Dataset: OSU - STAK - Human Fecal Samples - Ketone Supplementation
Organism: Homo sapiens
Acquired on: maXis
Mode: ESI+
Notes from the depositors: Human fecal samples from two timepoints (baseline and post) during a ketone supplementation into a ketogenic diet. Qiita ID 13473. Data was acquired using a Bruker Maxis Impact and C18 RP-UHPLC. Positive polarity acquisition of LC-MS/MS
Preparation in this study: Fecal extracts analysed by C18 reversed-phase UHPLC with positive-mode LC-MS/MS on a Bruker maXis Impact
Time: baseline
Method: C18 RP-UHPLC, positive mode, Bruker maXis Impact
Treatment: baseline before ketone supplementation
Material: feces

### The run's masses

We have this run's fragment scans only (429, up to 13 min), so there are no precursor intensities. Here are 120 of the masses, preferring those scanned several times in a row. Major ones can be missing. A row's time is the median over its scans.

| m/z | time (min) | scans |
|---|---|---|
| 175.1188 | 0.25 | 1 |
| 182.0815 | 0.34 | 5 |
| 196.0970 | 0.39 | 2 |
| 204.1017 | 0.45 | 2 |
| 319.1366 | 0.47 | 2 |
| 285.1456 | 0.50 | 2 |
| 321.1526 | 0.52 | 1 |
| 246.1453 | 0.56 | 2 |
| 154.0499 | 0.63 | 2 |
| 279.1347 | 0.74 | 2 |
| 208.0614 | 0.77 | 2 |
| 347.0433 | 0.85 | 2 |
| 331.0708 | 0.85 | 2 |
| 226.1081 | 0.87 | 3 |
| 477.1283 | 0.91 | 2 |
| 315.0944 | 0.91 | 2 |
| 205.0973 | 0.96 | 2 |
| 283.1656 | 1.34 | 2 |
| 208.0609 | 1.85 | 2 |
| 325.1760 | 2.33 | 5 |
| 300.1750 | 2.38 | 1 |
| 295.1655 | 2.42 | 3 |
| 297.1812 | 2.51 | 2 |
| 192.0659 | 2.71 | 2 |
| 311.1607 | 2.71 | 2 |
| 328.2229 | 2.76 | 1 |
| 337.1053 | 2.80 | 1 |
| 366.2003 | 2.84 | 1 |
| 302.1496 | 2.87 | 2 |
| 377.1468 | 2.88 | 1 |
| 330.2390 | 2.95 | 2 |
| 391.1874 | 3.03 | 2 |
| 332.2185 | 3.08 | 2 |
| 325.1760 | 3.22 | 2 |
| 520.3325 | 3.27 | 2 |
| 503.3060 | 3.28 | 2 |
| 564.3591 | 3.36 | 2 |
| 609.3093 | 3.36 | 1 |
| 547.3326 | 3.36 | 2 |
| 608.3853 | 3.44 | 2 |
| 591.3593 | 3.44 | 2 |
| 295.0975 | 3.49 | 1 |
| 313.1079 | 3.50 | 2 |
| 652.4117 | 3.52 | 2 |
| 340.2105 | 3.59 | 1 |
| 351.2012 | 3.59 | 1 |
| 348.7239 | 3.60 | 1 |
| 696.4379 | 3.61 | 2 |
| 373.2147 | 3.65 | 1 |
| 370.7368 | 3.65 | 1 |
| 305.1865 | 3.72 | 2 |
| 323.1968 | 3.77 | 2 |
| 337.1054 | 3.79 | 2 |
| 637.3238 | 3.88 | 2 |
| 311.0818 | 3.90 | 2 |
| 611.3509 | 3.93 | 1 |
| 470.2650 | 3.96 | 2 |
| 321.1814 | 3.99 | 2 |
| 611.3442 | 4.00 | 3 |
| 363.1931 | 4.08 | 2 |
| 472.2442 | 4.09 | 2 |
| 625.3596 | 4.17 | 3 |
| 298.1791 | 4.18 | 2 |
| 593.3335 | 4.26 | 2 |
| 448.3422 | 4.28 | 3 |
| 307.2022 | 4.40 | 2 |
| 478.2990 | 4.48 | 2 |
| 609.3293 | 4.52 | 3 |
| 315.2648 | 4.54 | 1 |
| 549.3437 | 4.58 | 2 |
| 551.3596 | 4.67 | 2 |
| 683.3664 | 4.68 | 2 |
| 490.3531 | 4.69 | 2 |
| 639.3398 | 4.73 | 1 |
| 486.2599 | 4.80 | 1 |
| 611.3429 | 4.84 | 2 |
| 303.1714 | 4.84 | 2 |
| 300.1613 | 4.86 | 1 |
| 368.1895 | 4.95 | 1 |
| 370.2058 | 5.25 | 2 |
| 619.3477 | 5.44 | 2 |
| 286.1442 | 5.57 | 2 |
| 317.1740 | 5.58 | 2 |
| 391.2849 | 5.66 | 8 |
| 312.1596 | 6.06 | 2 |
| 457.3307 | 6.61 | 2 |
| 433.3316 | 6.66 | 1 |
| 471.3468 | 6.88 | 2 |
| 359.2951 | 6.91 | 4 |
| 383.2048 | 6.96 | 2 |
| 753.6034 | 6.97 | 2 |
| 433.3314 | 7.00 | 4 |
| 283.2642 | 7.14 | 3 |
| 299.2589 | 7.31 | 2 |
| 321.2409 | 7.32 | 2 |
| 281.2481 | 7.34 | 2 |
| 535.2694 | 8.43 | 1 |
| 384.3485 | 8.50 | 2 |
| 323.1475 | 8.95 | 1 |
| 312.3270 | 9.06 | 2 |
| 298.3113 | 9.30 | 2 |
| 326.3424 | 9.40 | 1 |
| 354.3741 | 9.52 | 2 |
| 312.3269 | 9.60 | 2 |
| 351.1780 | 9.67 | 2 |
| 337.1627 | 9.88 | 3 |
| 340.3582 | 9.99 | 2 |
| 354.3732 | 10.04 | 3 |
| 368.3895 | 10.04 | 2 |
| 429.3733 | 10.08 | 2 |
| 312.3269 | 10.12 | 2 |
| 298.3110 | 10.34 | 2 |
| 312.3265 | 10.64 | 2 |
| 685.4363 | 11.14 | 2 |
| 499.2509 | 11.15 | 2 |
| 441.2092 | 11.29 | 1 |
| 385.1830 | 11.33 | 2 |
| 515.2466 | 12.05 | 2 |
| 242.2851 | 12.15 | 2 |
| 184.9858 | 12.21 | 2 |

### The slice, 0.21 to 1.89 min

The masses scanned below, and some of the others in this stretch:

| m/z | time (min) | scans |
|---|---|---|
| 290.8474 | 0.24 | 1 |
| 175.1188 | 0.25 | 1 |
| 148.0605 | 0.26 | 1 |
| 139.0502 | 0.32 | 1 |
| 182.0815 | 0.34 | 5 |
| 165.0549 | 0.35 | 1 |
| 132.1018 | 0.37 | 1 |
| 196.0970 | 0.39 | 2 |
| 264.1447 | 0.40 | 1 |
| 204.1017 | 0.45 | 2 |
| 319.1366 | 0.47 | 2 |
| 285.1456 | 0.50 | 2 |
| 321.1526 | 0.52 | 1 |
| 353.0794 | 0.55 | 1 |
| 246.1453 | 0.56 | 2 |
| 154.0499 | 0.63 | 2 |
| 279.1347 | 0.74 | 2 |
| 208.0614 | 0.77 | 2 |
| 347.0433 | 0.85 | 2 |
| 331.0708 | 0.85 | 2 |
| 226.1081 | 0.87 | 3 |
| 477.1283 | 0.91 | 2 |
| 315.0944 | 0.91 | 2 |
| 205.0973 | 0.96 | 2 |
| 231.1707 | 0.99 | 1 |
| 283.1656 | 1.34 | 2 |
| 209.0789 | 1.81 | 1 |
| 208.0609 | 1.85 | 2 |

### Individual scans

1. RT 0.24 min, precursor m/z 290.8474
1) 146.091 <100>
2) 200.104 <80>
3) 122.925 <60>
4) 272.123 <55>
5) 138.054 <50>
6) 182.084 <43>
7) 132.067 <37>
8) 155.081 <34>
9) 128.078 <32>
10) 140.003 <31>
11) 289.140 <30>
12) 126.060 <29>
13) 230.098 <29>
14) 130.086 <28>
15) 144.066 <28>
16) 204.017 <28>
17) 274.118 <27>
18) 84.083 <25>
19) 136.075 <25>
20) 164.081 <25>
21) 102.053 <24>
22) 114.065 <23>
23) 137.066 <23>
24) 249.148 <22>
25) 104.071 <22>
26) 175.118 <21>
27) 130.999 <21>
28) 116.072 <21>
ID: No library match. Formula: undetermined.

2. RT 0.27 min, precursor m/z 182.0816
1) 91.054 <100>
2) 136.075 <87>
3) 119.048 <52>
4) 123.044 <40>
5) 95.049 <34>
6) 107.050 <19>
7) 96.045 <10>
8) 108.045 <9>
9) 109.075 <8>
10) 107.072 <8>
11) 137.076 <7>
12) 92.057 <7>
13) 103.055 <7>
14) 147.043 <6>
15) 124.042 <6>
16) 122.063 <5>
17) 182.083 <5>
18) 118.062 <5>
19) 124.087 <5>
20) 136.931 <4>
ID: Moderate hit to Tyrosine, NC(Cc1ccc(O)cc1)C(=O)O; C9H11NO3 as [M+H]+. The formula is firmer than the structure. Alternative with the same formula: 3-Hydroxyphenylalanine (NC(Cc1cccc(O)c1)C(=O)O).
Assigned peaks: m/z 91.054 C7H7+; m/z 95.049 C6H7O+; m/z 107.050 C7H7O+; m/z 119.048 C8H7O+; m/z 123.044 C7H7O2+; m/z 136.075 C8H10NO+; m/z 182.083 precursor

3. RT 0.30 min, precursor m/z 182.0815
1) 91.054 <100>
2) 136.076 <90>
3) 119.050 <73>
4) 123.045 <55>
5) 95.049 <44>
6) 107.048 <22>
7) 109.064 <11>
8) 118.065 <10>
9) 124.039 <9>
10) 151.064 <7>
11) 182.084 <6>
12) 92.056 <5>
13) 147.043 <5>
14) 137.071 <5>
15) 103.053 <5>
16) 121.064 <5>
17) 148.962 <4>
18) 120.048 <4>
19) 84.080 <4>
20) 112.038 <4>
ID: Level 2: Tyrosine | C9H11NO3 | [M+H]+ | NC(Cc1ccc(O)cc1)C(=O)O The isomer 3-Hydroxyphenylalanine (NC(Cc1cccc(O)c1)C(=O)O) fits about as well.
Assigned peaks: m/z 91.054 C7H7+; m/z 95.049 C6H7O+; m/z 103.053 C8H7+; m/z 107.048 C7H7O+; m/z 109.064 C7H9O+; m/z 118.065 C8H8N+; m/z 119.050 C8H7O+; m/z 121.064 C8H9O+; m/z 123.045 C7H7O2+; m/z 136.076 C8H10NO+; m/z 147.043 C9H7O2+

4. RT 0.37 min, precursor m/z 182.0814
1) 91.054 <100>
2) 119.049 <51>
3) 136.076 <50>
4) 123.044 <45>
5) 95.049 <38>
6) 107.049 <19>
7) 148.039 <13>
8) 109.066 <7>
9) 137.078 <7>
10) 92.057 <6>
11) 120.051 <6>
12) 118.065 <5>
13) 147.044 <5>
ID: Neutral formula C9H11NO3 ([M+H]+); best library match Tyrosine, SMILES NC(Cc1ccc(O)cc1)C(=O)O. (Organic acids and derivatives > Carboxylic acids and derivatives).
Assigned peaks: m/z 91.054 C7H7+ benzyl/tropylium; m/z 95.049 C6H7O+ (*c1ccc(O)cc1); m/z 107.049 C7H7O+ hydroxybenzyl; m/z 118.065 C8H8N+; m/z 119.049 C8H7O+; m/z 123.044 C7H7O2+; m/z 136.076 C8H10NO+ tyrosine immonium; m/z 147.044 C9H7O2+

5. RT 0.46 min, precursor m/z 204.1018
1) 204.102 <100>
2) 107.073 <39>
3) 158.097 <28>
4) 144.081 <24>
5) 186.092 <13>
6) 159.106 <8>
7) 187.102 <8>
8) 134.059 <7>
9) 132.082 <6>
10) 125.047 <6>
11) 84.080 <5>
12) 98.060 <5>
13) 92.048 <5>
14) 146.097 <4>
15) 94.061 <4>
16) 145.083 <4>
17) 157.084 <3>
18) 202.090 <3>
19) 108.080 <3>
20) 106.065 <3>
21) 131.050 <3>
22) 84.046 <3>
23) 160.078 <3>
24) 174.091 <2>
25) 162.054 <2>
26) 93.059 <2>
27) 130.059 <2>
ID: Ion formula C12H14NO2+; adduct and structure open. Confidence 0.92.
Assigned peaks: m/z 84.080 C5H10N+; m/z 92.048 C6H6N+; m/z 98.060 C5H8NO+; m/z 106.065 C7H8N+; m/z 107.073 C7H9N+•; m/z 108.080 C7H10N+; m/z 125.047 C6H7NO2+•; m/z 132.082 C9H10N+; m/z 134.059 C8H8NO+; m/z 144.081 C10H10N+; m/z 146.097 C10H12N+; m/z 158.097 C11H12N+; m/z 162.054 C9H8NO2+; m/z 174.091 C11H12NO+; m/z 186.092 C12H12NO+; m/z 204.102 precursor

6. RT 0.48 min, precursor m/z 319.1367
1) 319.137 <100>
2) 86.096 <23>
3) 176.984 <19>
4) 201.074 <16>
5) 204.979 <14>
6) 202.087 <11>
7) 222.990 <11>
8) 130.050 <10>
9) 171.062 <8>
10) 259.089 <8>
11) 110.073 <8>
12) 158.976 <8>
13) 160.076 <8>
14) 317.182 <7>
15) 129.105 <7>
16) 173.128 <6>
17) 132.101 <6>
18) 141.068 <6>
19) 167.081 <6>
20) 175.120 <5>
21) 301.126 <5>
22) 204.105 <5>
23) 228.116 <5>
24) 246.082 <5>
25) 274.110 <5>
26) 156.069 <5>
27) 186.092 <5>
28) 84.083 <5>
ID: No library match. Formula: undetermined. Losses from the precursor: H2O to 301.126. Low-mass fragments fit 130.050 C5H8NO3+, 86.096 C5H12N+.

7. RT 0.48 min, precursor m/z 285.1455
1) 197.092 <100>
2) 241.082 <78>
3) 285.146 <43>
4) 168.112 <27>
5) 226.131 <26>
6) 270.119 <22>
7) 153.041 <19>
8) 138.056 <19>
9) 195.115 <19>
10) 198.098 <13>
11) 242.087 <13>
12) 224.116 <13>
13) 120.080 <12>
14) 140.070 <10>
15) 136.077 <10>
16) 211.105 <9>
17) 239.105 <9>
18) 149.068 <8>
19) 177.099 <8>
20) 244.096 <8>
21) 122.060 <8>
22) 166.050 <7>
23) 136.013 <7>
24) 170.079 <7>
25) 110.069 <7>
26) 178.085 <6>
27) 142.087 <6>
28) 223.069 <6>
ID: [M+H]+ of C13H20N2O5, probably Palythene, CC=CNC1=C(OC)C(=NCC(=O)O)CC(O)(CO)C1. Confidence 0.85.
Assigned peaks: m/z 120.080 C8H10N+; m/z 122.060 C7H8NO+; m/z 136.077 C8H10NO+; m/z 138.056 C7H8NO2+; m/z 140.070 C7H10NO2+; m/z 142.087 C7H12NO2+; m/z 153.041 C7H7NO3+•; m/z 166.050 C8H8NO3+; m/z 178.085 C10H12NO2+; m/z 197.092 C9H13N2O3+; m/z 224.116 C11H16N2O3+•; m/z 226.131 C11H18N2O3+•; m/z 241.082 C10H13N2O5+; m/z 270.119 C12H18N2O5+•; m/z 285.146 precursor
Candidates for C13H20N2O5 [M+H]+, with the chance of each: Palythene, CC=CNC1=C(OC)C(=NCC(=O)O)CC(O)(CO)C1, p=85%; other, p=15%

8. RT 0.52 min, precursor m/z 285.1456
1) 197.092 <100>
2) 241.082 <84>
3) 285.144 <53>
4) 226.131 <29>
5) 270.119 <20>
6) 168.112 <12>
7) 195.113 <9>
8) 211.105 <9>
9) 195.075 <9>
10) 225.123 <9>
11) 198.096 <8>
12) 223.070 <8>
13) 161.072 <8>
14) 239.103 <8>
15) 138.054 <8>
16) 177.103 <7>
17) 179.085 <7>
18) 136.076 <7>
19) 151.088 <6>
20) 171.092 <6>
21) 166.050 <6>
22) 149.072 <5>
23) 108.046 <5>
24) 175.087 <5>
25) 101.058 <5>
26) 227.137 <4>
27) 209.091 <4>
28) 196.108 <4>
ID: Best structure, with high confidence: Palythene, CC=CNC1=C(OC)C(=NCC(=O)O)CC(O)(CO)C1 (C13H20N2O5, [M+H]+). Confidence 0.92. Likely class: Carboxylic acids and derivatives.
Assigned peaks: m/z 136.076 C8H10NO+; m/z 138.054 C7H8NO2+; m/z 149.072 C8H9N2O+; m/z 166.050 C8H8NO3+; m/z 171.092 C11H11N2+; m/z 175.087 C10H11N2O+; m/z 177.103 C10H13N2O+; m/z 195.075 C9H11N2O3+; m/z 195.113 C10H15N2O2+; m/z 197.092 C9H13N2O3+; m/z 209.091 C10H13N2O3+; m/z 223.070 C10H11N2O4+; m/z 225.123 C11H17N2O3+ (*N=C1CC(O)(CO)CC(NC=CC)=C1OC); m/z 226.131 C11H18N2O3+•; m/z 239.103 C11H15N2O4+; m/z 241.082 C10H13N2O5+; m/z 270.119 C12H18N2O5+•; m/z 285.144 precursor
Candidates for C13H20N2O5 [M+H]+, with the chance of each: Palythene, CC=CNC1=C(OC)C(=NCC(=O)O)CC(O)(CO)C1, p=92%; other, p=8%

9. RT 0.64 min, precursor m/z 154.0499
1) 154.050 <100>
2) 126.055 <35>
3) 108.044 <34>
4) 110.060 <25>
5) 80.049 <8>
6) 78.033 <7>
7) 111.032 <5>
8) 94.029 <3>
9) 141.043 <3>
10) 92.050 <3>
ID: C7H8NO3+; most likely C7H7NO3 as [M+H]+. No structure assigned. Confidence 0.98.
Assigned peaks: m/z 78.033 C5H4N+; m/z 80.049 C5H6N+; m/z 92.050 C6H6N+; m/z 94.029 C5H4NO+; m/z 108.044 C6H6NO+; m/z 110.060 C6H8NO+; m/z 111.032 C5H5NO2+•; m/z 126.055 C6H8NO2+; m/z 154.050 precursor
Candidates for C7H7NO3 [M+H]+, with the chance of each: 1-Methyl-6-oxo-1,6-dihydropyridine-3-carboxylic acid, Cn1cc(C(=O)O)ccc1=O, p=18%; other, p=82%

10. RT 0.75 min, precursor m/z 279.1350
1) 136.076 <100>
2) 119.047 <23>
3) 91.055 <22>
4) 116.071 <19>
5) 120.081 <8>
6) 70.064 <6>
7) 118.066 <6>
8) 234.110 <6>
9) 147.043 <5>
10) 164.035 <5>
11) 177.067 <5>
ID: C14H18N2O4, [M+H]+: tyrosyl-proline or an isomer (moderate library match). C1CC(C(=O)O)N(C(=O)C(N)Cc2ccc(O)cc2)C1. Class: Carboxylic acids and derivatives.
Assigned peaks: m/z 70.064 C4H8N+; m/z 91.055 C7H7+; m/z 116.071 C5H10NO2+; m/z 118.066 C8H8N+; m/z 136.076 C8H10NO+; m/z 147.043 C9H7O2+

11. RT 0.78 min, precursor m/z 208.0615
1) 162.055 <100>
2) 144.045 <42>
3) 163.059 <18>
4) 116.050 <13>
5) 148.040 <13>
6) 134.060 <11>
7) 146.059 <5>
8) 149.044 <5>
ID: C10H10NO4+; most likely C10H9NO4 as [M+H]+. No structure assigned. Confidence 0.99. Likely class: Indoles and derivatives.
Assigned peaks: m/z 116.050 C8H6N+; m/z 134.060 C8H8NO+; m/z 144.045 C9H6NO+; m/z 148.040 C8H6NO2+; m/z 162.055 C9H8NO2+
Candidates for C10H9NO4 [M+H]+, with the chance of each: 2-(7-hydroxy-2-oxo-1,3-dihydroindol-3-yl)acetic acid, O=C(O)CC1C(=O)Nc2c(O)cccc21, p=14%; 2-(6-hydroxy-2-oxo-1,3-dihydroindol-3-yl)acetic acid, O=C(O)CC1C(=O)Nc2cc(O)ccc21, p=5%; 2-(5-hydroxy-2-oxo-1,3-dihydroindol-3-yl)acetic acid, O=C(O)CC1C(=O)Nc2ccc(O)cc21 (in silico), p=3%; other, p=78%

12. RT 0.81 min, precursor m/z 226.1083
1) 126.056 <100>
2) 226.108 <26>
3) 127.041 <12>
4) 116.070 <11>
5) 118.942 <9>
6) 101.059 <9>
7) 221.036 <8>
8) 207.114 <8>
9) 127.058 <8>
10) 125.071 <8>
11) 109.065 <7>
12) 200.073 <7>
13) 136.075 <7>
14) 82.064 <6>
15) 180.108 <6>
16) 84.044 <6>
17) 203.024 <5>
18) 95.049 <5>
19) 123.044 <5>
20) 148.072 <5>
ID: Ion formula probably C11H16NO4+. Confidence 0.76.
Assigned peaks: m/z 82.064 C5H8N+; m/z 84.044 C4H6NO+; m/z 95.049 C6H7O+; m/z 101.059 C5H9O2+; m/z 109.065 C7H9O+; m/z 116.070 C5H10NO2+; m/z 123.044 C7H7O2+; m/z 126.056 C6H8NO2+; m/z 127.041 C9H5N+•; m/z 136.075 C8H10NO+; m/z 226.108 precursor
Candidates for C11H15NO4 [M+H]+, with the chance of each: Cc1c(O)c(=O)ccn1C1CCC(CO)O1, p=6%; ethyl 3-(3-hydroxy-2-methyl-4-oxo-1-pyridinyl)propanoate, CCOC(=O)CCn1ccc(=O)c(O)c1C, p=4%; other, p=90%

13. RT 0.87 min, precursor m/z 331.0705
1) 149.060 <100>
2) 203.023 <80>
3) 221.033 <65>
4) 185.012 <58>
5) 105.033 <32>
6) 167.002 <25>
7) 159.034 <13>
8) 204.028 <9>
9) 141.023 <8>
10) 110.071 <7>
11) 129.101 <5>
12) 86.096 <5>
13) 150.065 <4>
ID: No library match. Ranked ion formulas (unconfirmed): C11H15N4O6S+ 0.29. Losses from the precursor: C6H10O4 to 185.012.

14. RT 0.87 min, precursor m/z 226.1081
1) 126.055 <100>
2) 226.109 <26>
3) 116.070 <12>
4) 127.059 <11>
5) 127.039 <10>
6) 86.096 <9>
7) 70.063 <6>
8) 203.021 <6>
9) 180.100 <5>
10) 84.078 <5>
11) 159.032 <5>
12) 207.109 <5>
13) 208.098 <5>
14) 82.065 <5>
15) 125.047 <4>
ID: C11H16NO4+; most likely C11H15NO4 as [M+H]+. No structure assigned. Confidence 0.91.
Assigned peaks: m/z 82.065 C5H8N+; m/z 86.096 C5H12N+; m/z 116.070 C5H10NO2+; m/z 126.055 C6H8NO2+; m/z 127.039 C6H7O3+; m/z 180.100 C10H14NO2+; m/z 208.098 C11H14NO3+; m/z 226.109 precursor
Candidates for C11H15NO4 [M+H]+, with the chance of each: 5-(3-hydroxy-2-methyl-4-oxo-1-pyridinyl)pentanoic acid, Cc1c(O)c(=O)ccn1CCCCC(=O)O, p=22%; other, p=78%

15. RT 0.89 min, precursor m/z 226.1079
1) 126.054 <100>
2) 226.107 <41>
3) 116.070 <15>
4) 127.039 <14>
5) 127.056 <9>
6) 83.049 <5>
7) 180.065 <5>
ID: C11H16NO4+; most likely C11H15NO4 as [M+H]+. No structure assigned. Confidence 0.91.
Assigned peaks: m/z 83.049 C5H7O+; m/z 116.070 C5H10NO2+; m/z 126.054 C6H8NO2+; m/z 127.039 C6H7O3+; m/z 180.065 C9H10NO3+; m/z 226.107 precursor
Candidates for C11H15NO4 [M+H]+, with the chance of each: 5-(3-hydroxy-2-methyl-4-oxo-1-pyridinyl)pentanoic acid, Cc1c(O)c(=O)ccn1CCCCC(=O)O, p=22%; other, p=78%

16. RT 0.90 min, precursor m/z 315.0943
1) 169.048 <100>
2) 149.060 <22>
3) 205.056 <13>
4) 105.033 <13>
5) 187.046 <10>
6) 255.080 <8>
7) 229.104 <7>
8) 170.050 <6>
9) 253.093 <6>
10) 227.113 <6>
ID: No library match. Ranked ion formulas (unconfirmed): C11H15N4O7+ 0.28.

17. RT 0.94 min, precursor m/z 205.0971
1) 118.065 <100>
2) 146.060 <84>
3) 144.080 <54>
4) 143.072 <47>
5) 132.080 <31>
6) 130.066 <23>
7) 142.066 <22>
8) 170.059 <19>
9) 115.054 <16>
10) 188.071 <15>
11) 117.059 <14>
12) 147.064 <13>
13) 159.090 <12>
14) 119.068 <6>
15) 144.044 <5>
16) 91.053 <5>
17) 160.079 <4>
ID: Level 2: Tryptophan | C11H12N2O2 | [M+H]+ | NC(Cc1c[nH]c2ccccc12)C(=O)O. Compound class: Organoheterocyclic compounds > Indoles and derivatives.
Assigned peaks: m/z 91.053 C7H7+; m/z 115.054 C9H7+; m/z 118.065 C8H8N+ (*c1c[nH]c2ccccc12); m/z 130.066 C9H8N+ indolylmethyl (quinolinium); m/z 132.080 C9H10N+ (*Cc1c[nH]c2ccccc12); m/z 142.066 C10H8N+; m/z 143.072 C10H9N+•; m/z 144.080 C10H10N+; m/z 146.060 C9H8NO+; m/z 159.090 C10H11N2+ tryptophan immonium; m/z 170.059 C11H8NO+; m/z 188.071 C11H10NO2+

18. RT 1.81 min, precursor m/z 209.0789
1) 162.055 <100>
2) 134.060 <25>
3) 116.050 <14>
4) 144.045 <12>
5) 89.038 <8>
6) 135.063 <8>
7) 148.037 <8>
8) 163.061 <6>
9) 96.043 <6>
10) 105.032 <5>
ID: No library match. Formula: undetermined. Low-mass fragments fit 116.050 C8H6N+, 89.038 C7H5+.

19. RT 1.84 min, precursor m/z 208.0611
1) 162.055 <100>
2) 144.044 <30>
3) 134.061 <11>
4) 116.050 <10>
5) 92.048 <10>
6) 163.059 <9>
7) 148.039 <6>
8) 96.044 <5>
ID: C10H10NO4+; most likely C10H9NO4 as [M+H]+. No structure assigned. Confidence 1.00.
Assigned peaks: m/z 92.048 C6H6N+; m/z 96.044 C5H6NO+; m/z 116.050 C8H6N+; m/z 134.061 C8H8NO+; m/z 144.044 C9H6NO+; m/z 148.039 C8H6NO2+; m/z 162.055 C9H8NO2+
Candidates for C10H9NO4 [M+H]+, with the chance of each: 2-(7-hydroxy-2-oxo-1,3-dihydroindol-3-yl)acetic acid, O=C(O)CC1C(=O)Nc2c(O)cccc21, p=14%; 2-(6-hydroxy-2-oxo-1,3-dihydroindol-3-yl)acetic acid, O=C(O)CC1C(=O)Nc2cc(O)ccc21, p=5%; 2-(5-hydroxy-2-oxo-1,3-dihydroindol-3-yl)acetic acid, O=C(O)CC1C(=O)Nc2ccc(O)cc21 (in silico), p=3%; other, p=78%

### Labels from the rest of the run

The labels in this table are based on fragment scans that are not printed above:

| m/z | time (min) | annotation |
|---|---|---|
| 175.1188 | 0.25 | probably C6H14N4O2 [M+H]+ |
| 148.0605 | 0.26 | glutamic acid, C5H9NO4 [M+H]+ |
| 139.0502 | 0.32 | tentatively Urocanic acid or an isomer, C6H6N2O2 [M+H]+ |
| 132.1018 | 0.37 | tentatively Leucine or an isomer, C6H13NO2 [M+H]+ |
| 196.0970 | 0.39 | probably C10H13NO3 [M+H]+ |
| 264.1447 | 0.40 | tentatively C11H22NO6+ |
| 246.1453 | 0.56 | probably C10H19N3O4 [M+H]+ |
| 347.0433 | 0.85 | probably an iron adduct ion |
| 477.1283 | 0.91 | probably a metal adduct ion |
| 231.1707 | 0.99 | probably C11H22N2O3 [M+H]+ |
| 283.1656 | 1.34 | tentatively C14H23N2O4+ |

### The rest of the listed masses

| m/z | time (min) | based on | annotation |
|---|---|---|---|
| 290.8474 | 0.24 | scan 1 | not assigned |
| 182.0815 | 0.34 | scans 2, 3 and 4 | putatively Tyrosine or an isomer, C9H11NO3 [M+H]+ |
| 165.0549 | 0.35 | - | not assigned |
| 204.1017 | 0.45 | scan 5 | C12H14NO2+ |
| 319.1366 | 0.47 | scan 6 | not assigned |
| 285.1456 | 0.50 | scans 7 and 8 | likely Palythene, C13H20N2O5 [M+H]+ |
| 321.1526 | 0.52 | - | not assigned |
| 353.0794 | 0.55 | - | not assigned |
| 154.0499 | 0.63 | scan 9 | probably C7H7NO3 [M+H]+ |
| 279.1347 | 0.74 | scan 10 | tentatively tyrosyl-proline or an isomer, C14H18N2O4 [M+H]+ |
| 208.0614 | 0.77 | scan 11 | probably C10H9NO4 [M+H]+ |
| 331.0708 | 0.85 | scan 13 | not assigned |
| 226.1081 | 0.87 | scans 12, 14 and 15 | probably C11H15NO4 [M+H]+ |
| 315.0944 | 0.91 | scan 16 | not assigned |
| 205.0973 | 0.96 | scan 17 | putatively Tryptophan, C11H12N2O2 [M+H]+ |
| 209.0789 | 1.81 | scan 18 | not assigned |
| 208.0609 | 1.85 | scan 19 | probably C10H9NO4 [M+H]+ |